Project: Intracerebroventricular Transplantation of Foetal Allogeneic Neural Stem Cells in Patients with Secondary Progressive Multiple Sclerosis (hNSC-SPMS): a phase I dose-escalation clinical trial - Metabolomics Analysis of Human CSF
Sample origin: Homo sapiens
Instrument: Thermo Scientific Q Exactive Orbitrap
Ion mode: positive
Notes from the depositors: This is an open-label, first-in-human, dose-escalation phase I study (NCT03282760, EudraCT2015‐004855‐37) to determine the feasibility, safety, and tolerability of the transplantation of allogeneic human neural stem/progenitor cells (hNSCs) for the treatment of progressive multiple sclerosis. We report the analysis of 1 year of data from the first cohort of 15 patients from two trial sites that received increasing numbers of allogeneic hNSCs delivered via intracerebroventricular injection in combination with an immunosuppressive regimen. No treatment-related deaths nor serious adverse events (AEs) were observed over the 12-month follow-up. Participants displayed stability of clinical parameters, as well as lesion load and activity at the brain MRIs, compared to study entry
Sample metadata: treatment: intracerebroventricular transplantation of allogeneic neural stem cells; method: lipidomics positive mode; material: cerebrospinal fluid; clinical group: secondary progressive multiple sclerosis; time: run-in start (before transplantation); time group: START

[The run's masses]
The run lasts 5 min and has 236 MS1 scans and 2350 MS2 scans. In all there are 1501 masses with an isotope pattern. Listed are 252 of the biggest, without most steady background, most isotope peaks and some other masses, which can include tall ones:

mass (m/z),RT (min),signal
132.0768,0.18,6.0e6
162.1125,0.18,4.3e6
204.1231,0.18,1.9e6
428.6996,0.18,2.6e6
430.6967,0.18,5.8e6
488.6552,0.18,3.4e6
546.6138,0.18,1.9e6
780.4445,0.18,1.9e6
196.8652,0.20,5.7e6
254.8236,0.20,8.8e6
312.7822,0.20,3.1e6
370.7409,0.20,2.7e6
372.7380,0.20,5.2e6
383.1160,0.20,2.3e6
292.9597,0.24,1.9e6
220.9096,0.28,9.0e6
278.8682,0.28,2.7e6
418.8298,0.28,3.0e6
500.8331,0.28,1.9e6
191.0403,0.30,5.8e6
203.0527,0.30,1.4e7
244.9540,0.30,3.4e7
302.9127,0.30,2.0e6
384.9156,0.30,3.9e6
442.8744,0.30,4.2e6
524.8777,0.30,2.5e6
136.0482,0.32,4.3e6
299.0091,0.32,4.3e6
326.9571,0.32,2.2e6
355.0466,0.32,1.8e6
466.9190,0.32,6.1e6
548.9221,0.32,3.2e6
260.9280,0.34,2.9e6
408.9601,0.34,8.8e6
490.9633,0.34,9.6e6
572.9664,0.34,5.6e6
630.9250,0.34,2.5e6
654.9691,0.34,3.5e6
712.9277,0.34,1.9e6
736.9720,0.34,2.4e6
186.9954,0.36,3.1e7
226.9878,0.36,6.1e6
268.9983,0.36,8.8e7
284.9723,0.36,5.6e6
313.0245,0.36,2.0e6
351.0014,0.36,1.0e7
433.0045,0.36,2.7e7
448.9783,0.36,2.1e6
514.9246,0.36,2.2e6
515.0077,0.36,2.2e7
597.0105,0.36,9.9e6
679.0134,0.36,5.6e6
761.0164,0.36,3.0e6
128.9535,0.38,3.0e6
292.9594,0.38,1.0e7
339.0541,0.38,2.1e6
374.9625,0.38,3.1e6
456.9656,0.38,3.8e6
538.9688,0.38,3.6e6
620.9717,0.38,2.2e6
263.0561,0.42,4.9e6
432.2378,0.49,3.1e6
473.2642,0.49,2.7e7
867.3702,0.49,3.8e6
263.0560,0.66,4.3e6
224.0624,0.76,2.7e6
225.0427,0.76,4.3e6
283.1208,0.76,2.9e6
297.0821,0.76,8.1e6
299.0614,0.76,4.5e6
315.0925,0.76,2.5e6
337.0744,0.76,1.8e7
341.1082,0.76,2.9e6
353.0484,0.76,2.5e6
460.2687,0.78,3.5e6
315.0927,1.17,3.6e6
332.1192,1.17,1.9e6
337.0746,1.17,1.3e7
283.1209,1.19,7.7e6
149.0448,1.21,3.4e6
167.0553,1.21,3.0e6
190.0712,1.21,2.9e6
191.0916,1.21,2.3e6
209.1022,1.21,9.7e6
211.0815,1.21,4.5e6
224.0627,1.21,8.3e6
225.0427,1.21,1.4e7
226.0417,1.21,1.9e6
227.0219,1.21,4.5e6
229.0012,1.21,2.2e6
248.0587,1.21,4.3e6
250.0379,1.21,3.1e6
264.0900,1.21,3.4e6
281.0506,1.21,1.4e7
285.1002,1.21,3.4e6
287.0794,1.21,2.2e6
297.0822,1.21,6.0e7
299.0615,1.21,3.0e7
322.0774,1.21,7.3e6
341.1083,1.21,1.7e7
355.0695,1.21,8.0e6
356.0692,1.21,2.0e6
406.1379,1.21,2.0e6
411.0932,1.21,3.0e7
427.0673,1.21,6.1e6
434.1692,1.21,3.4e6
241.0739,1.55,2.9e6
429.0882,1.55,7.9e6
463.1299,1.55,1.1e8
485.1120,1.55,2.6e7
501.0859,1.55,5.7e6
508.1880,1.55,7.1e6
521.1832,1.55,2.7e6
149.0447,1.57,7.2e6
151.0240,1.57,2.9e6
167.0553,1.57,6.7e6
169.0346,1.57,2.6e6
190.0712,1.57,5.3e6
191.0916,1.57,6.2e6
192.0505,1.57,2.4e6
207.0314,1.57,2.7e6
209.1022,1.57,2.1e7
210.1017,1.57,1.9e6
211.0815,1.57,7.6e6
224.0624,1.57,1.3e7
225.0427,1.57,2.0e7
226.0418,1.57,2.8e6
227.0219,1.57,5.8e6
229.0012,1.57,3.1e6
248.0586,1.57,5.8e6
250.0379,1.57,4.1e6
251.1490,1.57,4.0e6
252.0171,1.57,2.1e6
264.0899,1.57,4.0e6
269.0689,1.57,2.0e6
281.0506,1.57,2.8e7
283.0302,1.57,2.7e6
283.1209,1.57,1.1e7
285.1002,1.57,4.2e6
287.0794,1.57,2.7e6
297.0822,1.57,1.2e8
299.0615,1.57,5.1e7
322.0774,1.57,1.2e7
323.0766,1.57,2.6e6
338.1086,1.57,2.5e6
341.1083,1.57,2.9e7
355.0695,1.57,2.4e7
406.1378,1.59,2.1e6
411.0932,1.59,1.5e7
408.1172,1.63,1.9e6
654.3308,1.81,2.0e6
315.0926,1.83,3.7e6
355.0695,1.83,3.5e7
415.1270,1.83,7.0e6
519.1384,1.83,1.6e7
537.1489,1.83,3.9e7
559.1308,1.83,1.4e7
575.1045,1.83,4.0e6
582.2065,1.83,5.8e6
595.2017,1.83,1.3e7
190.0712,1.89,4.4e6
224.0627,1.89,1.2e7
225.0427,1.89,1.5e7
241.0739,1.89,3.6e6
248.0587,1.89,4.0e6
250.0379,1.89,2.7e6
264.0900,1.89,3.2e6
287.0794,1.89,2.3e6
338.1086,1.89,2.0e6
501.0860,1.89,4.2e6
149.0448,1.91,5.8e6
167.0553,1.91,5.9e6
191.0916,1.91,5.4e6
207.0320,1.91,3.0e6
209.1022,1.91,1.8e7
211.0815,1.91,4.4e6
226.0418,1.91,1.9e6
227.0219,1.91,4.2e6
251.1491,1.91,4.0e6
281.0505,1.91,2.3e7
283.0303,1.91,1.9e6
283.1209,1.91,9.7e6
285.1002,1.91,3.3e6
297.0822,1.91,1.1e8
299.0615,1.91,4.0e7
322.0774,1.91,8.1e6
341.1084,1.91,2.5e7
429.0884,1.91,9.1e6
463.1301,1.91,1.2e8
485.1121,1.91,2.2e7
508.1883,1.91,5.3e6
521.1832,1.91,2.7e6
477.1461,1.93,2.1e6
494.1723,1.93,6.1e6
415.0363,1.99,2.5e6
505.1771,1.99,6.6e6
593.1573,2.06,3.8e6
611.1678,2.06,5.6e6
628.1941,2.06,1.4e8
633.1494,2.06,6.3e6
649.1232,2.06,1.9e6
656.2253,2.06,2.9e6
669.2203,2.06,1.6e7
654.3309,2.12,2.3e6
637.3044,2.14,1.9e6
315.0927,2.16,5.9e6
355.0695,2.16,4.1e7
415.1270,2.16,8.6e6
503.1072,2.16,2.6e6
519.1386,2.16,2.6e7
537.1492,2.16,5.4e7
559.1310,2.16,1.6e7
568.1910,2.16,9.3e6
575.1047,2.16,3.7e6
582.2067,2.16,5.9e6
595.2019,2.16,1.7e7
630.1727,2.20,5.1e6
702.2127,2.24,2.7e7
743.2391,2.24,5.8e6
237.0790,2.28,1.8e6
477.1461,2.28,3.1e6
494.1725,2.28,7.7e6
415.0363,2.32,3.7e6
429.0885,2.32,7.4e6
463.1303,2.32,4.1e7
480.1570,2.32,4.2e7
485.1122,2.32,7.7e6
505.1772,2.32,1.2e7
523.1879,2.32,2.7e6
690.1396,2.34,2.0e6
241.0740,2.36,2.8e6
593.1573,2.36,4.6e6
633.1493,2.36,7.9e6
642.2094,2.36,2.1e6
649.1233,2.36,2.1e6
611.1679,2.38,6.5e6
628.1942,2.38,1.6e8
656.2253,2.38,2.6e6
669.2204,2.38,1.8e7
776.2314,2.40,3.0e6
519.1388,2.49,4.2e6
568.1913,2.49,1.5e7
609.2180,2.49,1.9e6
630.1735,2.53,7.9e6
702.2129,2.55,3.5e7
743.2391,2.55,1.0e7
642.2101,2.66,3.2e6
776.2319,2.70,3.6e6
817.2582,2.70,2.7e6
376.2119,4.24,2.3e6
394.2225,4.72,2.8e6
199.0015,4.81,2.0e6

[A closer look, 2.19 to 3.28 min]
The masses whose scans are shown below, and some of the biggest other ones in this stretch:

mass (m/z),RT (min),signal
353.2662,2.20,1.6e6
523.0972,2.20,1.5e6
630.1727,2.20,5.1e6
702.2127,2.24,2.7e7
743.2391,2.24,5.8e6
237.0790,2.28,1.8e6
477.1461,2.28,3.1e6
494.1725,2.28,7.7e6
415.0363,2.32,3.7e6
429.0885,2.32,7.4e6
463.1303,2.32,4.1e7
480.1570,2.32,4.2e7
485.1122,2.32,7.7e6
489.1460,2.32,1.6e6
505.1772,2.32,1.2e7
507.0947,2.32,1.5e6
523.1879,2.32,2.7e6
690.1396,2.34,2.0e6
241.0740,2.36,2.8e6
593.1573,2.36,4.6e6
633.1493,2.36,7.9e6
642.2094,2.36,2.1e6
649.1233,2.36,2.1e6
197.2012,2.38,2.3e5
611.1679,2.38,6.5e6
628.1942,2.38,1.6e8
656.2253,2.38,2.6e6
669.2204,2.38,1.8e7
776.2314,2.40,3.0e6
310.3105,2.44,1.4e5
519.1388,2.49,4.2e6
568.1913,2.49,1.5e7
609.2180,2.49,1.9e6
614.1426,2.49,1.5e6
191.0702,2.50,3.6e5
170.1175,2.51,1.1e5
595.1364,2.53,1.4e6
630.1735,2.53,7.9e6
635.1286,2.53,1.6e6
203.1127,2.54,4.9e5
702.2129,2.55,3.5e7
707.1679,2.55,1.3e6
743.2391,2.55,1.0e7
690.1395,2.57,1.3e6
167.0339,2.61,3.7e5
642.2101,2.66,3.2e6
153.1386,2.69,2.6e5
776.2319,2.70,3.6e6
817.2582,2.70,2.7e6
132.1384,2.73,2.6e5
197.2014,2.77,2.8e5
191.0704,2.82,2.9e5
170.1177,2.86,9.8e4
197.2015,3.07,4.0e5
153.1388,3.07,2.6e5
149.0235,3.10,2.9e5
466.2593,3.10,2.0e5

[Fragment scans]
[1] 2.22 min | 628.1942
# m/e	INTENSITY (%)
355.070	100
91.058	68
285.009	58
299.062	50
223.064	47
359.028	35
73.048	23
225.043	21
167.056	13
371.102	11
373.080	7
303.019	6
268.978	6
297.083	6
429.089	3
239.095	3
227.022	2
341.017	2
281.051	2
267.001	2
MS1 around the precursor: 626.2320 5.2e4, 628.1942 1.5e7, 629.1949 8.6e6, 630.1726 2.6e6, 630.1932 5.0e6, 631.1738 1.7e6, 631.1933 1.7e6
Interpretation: Reads as siloxane background ion.

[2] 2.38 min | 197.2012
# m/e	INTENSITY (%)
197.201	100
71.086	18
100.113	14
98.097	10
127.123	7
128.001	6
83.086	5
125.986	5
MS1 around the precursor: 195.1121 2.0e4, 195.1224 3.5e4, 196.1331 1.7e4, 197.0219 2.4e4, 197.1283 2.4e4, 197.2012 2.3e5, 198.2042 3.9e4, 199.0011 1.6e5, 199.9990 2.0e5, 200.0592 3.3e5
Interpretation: Composition C12H25N2+; not identified further.
Fragment ions: 71.086 = C5H11+; 83.086 = C6H11+; 98.097 = C6H12N+ (loss of C6H13N); 100.113 = C6H14N+ (loss of C6H11N); 127.123 = C7H15N2+ (loss of C5H10); 197.201 = precursor

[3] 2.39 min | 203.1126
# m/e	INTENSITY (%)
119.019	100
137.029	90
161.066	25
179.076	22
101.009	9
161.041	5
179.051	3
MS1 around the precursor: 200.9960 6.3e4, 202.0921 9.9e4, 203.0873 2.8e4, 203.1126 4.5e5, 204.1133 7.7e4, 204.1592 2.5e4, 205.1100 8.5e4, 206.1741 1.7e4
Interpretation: Likely magnesium adduct ion: MgC8H19O4+.

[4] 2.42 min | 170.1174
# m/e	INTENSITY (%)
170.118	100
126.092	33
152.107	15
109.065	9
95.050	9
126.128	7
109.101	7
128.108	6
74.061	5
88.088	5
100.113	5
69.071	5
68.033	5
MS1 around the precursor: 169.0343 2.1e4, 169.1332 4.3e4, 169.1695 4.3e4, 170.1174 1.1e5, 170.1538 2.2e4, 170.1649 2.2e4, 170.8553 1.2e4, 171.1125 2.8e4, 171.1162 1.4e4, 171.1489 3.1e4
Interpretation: Composition C9H16NO2+; not identified further.
Fragment ions: 69.071 = C5H9+; 74.061 = C3H8NO+ (loss of C6H8O); 95.050 = C6H7O+ (loss of C3H9NO); 100.113 = C6H14N+ (loss of C3H2O2); 109.065 = C7H9O+ (loss of C2H7NO); 109.101 = C8H13+ (loss of CH3NO2); 126.092 = C7H12NO+ (loss of C2H4O); 126.128 = C8H16N+ (loss of CO2); 128.108 = C7H14NO+ (loss of C2H2O); 152.107 = C9H14NO+ (loss of H2O); 170.118 = precursor

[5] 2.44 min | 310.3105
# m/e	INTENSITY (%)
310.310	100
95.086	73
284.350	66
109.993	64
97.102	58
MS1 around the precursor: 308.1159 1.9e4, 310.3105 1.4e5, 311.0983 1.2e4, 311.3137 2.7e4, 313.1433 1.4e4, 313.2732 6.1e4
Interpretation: Composition C20H40NO+; not identified further.
Fragment ions: 95.086 = C7H11+; 97.102 = C7H13+; 310.310 = precursor

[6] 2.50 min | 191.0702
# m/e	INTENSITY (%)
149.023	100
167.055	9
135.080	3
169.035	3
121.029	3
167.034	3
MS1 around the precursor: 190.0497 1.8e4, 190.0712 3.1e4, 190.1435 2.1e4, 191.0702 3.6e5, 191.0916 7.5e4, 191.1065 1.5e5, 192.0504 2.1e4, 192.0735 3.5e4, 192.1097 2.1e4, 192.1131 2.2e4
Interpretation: Composition C11H11O3+; not identified further.
Fragment ions: 149.023 = C8H5O3+ (loss of C3H6)

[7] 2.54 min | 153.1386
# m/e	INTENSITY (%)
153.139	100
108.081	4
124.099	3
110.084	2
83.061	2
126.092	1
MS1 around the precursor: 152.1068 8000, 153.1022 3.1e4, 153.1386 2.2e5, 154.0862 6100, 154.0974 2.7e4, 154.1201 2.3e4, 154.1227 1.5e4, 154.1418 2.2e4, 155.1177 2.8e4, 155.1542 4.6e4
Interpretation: Composition C9H17N2+; not identified further.
Fragment ions: 83.061 = C4H7N2+ (loss of C5H10); 108.081 = C7H10N+ (loss of C2H7N); 153.139 = precursor

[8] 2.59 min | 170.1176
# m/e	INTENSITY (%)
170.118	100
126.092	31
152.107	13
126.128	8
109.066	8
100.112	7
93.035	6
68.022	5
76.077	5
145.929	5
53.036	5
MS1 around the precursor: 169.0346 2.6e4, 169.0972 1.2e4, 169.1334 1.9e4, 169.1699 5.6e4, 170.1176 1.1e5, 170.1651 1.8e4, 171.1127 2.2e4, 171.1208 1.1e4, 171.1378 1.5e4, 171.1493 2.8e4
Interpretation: Composition C9H16NO2+; not identified further.
Fragment ions: 76.077 = C3H10NO+ (loss of C6H6O); 93.035 = C6H5O+; 100.112 = C6H14N+ (loss of C3H2O2); 109.066 = C7H9O+ (loss of C2H7NO); 126.092 = C7H12NO+ (loss of C2H4O); 126.128 = C8H16N+ (loss of CO2); 152.107 = C9H14NO+ (loss of H2O); 170.118 = precursor

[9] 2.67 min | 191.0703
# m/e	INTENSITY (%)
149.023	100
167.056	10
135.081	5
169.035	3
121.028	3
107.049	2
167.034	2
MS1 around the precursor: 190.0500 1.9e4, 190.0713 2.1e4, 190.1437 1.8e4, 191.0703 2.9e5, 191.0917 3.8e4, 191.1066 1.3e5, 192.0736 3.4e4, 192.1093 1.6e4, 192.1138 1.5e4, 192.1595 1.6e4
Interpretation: Composition C11H11O3+; not identified further.
Fragment ions: 135.081 = C9H11O+ (loss of C2O2); 149.023 = C8H5O3+ (loss of C3H6)
Ranked candidates for C11H12O4 [M+H-H2O]+: 2-propoxycarbonylbenzoic acid, CCCOC(=O)c1ccccc1C(=O)O: 0.40; none of these: 0.60

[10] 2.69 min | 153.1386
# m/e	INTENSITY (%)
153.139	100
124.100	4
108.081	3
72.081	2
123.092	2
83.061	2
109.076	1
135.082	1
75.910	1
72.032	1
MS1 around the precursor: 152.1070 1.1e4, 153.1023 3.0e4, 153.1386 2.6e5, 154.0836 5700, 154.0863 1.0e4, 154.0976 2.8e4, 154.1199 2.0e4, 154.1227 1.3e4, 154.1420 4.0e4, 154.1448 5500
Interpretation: Composition C9H17N2+; not identified further.
Fragment ions: 72.081 = C4H10N+ (loss of C5H7N); 83.061 = C4H7N2+ (loss of C5H10); 108.081 = C7H10N+ (loss of C2H7N); 109.076 = C6H9N2+ (loss of C3H8); 123.092 = C7H11N2+ (loss of C2H6); 153.139 = precursor

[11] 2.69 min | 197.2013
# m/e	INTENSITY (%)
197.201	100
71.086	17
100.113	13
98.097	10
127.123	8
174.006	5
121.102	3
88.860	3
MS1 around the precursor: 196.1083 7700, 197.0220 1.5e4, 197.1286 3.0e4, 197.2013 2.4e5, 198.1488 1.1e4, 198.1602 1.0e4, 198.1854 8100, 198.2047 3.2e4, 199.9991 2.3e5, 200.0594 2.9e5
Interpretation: Composition C12H25N2+; not identified further.
Fragment ions: 71.086 = C5H11+; 98.097 = C6H12N+ (loss of C6H13N); 100.113 = C6H14N+ (loss of C6H11N); 127.123 = C7H15N2+ (loss of C5H10); 197.201 = precursor

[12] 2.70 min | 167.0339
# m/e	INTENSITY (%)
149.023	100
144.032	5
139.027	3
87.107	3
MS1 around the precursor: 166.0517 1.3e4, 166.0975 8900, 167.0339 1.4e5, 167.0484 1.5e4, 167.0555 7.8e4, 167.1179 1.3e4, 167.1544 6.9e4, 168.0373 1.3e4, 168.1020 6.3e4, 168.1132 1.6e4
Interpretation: Likely formula C8H6O4 ([M+H]+, ion C8H7O4+).
Fragment ions: 149.023 = C8H5O3+ (loss of H2O)
Ranked candidates for C8H6O4 [M+H]+: Terephthalic acid, O=C(O)c1ccc(C(=O)O)cc1: 0.10; none of these: 0.90

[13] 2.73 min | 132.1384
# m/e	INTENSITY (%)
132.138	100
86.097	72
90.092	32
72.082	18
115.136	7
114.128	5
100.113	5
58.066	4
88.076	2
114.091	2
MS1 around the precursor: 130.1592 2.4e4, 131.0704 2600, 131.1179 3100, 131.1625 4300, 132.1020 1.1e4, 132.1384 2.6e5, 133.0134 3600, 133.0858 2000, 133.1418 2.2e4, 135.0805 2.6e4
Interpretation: Composition C7H18NO+; not identified further. Class: Organonitrogen compounds.
Fragment ions: 58.066 = C3H8N+ (loss of C4H10O); 72.082 = C4H10N+ (loss of C3H8O); 86.097 = C5H12N+ (loss of C2H6O); 90.092 = C4H12NO+ (loss of C3H6); 100.113 = C6H14N+ (loss of CH4O); 114.128 = C7H16N+ (loss of H2O); 132.138 = precursor

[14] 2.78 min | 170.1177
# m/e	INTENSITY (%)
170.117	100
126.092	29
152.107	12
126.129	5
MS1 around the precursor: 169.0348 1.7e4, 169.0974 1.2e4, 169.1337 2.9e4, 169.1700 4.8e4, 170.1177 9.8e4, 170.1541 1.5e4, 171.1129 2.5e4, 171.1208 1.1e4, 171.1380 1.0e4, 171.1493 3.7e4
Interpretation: Composition C9H16NO2+; not identified further.
Fragment ions: 126.092 = C7H12NO+ (loss of C2H4O); 126.129 = C8H16N+ (loss of CO2); 152.107 = C9H14NO+ (loss of H2O); 170.117 = precursor

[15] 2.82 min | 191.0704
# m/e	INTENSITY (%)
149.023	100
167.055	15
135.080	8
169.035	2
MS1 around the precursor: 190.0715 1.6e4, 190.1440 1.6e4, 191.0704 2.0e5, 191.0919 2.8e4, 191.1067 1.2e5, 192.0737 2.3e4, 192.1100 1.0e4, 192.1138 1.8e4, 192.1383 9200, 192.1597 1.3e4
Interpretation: Composition C11H11O3+; not identified further.
Fragment ions: 135.080 = C9H11O+ (loss of C2O2); 149.023 = C8H5O3+ (loss of C3H6)

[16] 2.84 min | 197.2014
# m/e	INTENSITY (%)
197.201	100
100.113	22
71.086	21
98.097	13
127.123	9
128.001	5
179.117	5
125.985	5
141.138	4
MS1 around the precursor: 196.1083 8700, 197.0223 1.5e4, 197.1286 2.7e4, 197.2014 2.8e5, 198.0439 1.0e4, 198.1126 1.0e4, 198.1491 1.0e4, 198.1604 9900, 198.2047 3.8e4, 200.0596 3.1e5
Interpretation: Composition C12H25N2+; not identified further.
Fragment ions: 71.086 = C5H11+; 98.097 = C6H12N+ (loss of C6H13N); 100.113 = C6H14N+ (loss of C6H11N); 127.123 = C7H15N2+ (loss of C5H10); 141.138 = C8H17N2+ (loss of C4H8); 197.201 = precursor

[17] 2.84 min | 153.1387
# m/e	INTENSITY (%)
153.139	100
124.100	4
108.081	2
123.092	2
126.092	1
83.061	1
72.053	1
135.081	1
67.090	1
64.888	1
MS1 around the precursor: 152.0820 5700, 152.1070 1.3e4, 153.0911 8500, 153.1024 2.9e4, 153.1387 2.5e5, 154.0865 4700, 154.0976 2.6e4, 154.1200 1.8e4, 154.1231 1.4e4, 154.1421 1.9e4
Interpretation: Composition C9H17N2+; not identified further.
Fragment ions: 83.061 = C4H7N2+ (loss of C5H10); 108.081 = C7H10N+ (loss of C2H7N); 123.092 = C7H11N2+ (loss of C2H6); 153.139 = precursor

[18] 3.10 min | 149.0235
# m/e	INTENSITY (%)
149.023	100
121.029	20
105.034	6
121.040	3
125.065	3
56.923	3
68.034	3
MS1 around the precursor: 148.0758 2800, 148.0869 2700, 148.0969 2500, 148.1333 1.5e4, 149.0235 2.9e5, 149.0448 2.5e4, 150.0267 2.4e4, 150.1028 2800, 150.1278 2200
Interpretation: Composition C8H5O3+; not identified further.
Fragment ions: 105.034 = C7H5O+ (loss of CO2); 121.029 = C7H5O2+ (loss of CO); 149.023 = precursor

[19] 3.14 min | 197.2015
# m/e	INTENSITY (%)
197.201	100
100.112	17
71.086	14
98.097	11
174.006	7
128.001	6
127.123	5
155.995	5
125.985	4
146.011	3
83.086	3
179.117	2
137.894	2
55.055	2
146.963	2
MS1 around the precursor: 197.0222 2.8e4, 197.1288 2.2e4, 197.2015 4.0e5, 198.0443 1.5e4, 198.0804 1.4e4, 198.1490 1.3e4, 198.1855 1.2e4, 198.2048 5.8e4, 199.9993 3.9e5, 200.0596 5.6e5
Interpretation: Composition C12H25N2+; not identified further.
Fragment ions: 55.055 = C4H7+; 71.086 = C5H11+; 83.086 = C6H11+; 98.097 = C6H12N+ (loss of C6H13N); 100.112 = C6H14N+ (loss of C6H11N); 127.123 = C7H15N2+ (loss of C5H10); 197.201 = precursor

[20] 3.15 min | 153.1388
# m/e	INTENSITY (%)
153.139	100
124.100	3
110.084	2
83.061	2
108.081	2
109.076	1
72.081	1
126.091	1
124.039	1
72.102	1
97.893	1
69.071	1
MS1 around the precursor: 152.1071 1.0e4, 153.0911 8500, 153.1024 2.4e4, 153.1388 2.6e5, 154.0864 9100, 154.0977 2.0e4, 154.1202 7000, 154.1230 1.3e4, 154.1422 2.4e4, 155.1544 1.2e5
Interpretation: Composition C9H17N2+; not identified further.
Fragment ions: 69.071 = C5H9+ (loss of C4H8N2); 72.081 = C4H10N+ (loss of C5H7N); 83.061 = C4H7N2+ (loss of C5H10); 108.081 = C7H10N+ (loss of C2H7N); 109.076 = C6H9N2+ (loss of C3H8); 153.139 = precursor

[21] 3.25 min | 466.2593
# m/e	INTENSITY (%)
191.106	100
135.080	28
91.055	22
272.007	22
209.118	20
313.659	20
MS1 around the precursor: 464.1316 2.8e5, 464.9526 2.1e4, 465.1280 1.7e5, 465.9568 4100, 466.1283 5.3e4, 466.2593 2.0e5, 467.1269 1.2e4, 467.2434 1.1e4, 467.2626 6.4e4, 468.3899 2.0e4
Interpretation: Likely formula C28H32O5 ([M+NH4]+, ion C28H36NO5+). Class: Benzene and substituted derivatives.
Fragment ions: 91.055 = C7H7+; 135.080 = C9H11O+; 191.106 = C12H15O2+; 209.118 = C12H17O3+
Ranked candidates for C28H32O5 [M+NH4]+: CC(C)(c1ccc(OCC(O)COCc2ccccc2)cc1)c1ccc(OCC2CO2)cc1 (in silico): 0.19; none of these: 0.81

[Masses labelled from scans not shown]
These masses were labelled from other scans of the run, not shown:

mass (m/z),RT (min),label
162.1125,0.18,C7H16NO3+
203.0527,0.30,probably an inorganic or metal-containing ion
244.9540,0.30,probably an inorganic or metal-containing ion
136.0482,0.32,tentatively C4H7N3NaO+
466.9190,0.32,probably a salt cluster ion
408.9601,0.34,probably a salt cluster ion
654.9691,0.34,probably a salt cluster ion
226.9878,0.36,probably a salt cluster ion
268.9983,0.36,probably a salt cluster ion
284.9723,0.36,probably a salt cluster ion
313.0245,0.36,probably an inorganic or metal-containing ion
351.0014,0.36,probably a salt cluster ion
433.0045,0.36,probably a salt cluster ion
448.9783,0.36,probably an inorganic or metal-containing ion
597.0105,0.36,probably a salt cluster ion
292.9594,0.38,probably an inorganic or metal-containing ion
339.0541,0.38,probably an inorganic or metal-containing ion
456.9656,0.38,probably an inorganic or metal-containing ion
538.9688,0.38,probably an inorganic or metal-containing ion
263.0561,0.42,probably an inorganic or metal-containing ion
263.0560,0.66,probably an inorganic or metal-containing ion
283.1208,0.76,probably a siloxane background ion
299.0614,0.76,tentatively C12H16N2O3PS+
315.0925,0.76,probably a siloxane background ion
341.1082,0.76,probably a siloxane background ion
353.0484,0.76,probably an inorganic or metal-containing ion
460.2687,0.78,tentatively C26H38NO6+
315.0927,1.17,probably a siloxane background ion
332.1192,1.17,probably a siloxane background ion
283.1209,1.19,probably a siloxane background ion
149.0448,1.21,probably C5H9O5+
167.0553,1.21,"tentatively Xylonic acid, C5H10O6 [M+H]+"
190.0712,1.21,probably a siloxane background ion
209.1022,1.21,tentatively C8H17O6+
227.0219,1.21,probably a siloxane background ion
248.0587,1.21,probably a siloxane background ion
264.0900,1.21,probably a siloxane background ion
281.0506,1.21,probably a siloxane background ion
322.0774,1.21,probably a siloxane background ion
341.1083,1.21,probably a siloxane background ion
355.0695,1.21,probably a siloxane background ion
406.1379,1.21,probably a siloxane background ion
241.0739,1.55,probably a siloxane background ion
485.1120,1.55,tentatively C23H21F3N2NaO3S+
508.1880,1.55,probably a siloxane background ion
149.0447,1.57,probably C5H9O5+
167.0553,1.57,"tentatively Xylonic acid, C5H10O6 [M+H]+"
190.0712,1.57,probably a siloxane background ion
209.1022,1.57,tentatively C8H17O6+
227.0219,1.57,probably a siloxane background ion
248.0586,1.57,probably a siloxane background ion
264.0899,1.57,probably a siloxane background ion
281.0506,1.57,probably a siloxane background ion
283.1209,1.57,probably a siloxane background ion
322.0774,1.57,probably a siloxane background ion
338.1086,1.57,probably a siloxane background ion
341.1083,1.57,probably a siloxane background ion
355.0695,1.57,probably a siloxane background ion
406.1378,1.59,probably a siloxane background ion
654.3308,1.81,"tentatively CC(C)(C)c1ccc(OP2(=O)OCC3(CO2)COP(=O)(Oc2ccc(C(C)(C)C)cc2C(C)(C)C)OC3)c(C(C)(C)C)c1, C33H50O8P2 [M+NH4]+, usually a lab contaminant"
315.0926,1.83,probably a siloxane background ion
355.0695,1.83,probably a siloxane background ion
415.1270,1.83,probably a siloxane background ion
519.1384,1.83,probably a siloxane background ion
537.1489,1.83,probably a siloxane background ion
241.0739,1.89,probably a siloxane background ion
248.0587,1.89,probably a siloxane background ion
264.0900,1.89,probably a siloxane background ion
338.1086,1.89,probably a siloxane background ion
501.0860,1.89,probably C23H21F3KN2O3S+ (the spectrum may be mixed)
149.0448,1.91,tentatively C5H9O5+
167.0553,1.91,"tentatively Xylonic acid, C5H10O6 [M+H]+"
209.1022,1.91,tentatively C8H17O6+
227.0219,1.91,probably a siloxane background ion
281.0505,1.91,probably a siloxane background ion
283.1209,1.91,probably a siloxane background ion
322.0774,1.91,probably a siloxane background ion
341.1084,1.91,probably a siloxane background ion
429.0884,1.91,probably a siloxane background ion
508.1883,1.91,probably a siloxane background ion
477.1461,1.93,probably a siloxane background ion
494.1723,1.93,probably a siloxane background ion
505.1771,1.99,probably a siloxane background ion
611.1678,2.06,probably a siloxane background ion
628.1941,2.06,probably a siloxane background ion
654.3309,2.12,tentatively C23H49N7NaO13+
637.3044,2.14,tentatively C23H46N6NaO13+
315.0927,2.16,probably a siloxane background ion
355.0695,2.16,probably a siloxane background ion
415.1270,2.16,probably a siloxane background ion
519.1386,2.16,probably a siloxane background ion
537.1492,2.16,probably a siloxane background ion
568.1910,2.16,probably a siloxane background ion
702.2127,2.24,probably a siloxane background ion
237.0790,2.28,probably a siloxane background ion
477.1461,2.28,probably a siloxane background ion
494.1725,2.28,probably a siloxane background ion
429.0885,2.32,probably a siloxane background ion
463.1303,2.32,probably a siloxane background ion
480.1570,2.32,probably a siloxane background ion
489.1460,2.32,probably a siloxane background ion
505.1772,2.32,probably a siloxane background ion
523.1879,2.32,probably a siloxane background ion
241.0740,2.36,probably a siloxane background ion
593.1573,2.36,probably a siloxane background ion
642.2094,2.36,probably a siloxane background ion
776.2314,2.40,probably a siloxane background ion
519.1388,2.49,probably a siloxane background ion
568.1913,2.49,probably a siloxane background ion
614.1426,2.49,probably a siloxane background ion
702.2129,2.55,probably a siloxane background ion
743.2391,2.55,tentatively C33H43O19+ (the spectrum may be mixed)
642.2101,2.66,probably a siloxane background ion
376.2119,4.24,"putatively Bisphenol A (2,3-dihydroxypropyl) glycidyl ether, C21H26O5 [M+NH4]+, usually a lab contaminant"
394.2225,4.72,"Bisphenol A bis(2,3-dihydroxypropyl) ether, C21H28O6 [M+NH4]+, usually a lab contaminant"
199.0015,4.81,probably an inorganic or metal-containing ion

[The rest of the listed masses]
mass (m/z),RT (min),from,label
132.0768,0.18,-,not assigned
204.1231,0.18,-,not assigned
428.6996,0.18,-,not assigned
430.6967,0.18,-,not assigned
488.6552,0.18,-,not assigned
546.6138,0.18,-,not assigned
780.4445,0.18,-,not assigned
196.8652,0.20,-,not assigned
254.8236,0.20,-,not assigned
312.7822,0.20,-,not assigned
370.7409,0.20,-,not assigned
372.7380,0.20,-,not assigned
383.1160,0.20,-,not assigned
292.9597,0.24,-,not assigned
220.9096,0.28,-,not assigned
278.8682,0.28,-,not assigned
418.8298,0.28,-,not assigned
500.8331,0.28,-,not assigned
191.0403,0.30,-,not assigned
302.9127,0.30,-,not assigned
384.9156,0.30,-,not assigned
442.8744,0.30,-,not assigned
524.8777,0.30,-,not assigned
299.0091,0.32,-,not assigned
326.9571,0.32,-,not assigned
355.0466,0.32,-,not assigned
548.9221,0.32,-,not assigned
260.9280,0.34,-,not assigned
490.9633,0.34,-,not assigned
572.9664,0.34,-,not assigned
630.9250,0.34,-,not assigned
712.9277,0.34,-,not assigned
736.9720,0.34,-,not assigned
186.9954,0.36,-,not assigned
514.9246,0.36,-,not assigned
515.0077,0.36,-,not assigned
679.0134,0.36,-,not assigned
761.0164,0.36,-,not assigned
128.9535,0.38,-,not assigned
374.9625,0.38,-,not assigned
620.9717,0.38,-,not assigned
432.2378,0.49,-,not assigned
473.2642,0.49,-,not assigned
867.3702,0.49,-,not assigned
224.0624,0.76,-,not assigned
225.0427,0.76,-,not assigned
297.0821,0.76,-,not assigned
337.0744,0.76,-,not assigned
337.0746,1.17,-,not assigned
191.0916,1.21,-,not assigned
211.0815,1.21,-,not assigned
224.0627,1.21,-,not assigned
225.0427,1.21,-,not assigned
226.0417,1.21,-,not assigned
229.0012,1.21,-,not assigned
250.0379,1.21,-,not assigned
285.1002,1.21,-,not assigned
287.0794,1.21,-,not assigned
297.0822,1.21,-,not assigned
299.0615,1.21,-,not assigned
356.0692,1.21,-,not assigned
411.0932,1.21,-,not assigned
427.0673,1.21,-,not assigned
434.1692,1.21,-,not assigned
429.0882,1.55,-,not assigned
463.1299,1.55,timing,probably [M+H]+ of the molecule that gives 485.1120 (tentatively C23H21F3N2O3S)
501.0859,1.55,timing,probably [M+K]+ of the molecule that gives 485.1120 (tentatively C23H21F3N2O3S)
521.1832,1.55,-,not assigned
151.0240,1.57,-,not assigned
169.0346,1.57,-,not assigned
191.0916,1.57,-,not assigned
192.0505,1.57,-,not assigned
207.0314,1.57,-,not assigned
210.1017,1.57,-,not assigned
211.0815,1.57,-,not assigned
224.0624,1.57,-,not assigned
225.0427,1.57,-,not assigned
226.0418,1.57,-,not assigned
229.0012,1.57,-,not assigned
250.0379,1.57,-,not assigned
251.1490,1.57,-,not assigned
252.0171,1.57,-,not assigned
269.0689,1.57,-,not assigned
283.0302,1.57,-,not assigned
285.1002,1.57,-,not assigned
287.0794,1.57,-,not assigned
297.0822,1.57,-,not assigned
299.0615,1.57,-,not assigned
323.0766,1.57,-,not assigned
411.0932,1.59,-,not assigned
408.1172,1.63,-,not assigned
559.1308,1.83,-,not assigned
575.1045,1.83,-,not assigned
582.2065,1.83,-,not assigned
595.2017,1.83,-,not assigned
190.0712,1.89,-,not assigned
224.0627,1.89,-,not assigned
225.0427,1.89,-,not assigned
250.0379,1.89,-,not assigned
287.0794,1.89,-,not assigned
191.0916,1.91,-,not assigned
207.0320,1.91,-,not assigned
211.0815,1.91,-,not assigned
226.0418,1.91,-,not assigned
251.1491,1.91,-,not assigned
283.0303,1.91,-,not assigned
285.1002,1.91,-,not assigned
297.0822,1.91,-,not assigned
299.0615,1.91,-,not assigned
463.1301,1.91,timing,probably [M+H]+ of the molecule that gives 501.0860 (C23H21F3N2O3S)
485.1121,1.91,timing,probably [M+Na]+ of the molecule that gives 501.0860 (C23H21F3N2O3S)
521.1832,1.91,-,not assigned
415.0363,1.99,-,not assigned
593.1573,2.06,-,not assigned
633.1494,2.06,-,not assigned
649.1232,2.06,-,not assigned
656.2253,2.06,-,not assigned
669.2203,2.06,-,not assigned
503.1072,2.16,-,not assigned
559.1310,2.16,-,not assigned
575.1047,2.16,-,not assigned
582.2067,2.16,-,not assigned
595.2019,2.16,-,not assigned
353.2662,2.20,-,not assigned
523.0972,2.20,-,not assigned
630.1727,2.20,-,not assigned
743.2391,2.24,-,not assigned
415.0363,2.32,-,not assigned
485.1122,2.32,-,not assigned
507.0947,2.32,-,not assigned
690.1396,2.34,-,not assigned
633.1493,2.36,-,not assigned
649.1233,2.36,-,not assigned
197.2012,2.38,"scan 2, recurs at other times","C12H25N2+ (perhaps background, or a peak's tail)"
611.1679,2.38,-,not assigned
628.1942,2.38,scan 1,probably a siloxane background ion
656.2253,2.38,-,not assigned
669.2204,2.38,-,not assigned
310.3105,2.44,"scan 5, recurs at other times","C20H40NO+ (perhaps background, or a peak's tail)"
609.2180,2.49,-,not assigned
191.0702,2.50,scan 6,C11H11O3+
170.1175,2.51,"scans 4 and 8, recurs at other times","C9H16NO2+ (perhaps background, or a peak's tail)"
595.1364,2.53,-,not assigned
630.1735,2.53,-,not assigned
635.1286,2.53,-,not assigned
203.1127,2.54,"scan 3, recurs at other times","probably a magnesium adduct ion (perhaps background, or a peak's tail)"
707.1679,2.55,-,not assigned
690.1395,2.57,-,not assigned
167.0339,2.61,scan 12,probably C8H6O4 [M+H]+
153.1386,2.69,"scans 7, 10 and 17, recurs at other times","C9H17N2+ (perhaps background, or a peak's tail)"
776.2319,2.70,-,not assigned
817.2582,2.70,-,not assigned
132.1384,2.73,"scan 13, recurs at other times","C7H18NO+ (perhaps background, or a peak's tail)"
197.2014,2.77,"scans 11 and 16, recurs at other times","C12H25N2+ (perhaps background, or a peak's tail)"
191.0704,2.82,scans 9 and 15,C11H11O3+
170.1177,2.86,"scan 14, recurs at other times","C9H16NO2+ (perhaps background, or a peak's tail)"
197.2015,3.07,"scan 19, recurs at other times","C12H25N2+ (perhaps background, or a peak's tail)"
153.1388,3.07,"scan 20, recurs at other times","C9H17N2+ (perhaps background, or a peak's tail)"
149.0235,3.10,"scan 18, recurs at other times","C8H5O3+ (perhaps background, or a peak's tail)"
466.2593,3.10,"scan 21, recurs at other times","probably C28H32O5 [M+NH4]+ (perhaps background, or a peak's tail)"

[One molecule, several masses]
- At 1.55 min, 3 masses probably come from one molecule, C23H21F3N2O3S: 485.1120 [M+Na]+, 463.1299 [M+H]+ and 501.0859 [M+K]+.
- At 1.89 min, 3 masses probably come from one molecule, C23H21F3N2O3S: 501.0860 [M+K]+, 463.1301 [M+H]+ and 485.1121 [M+Na]+.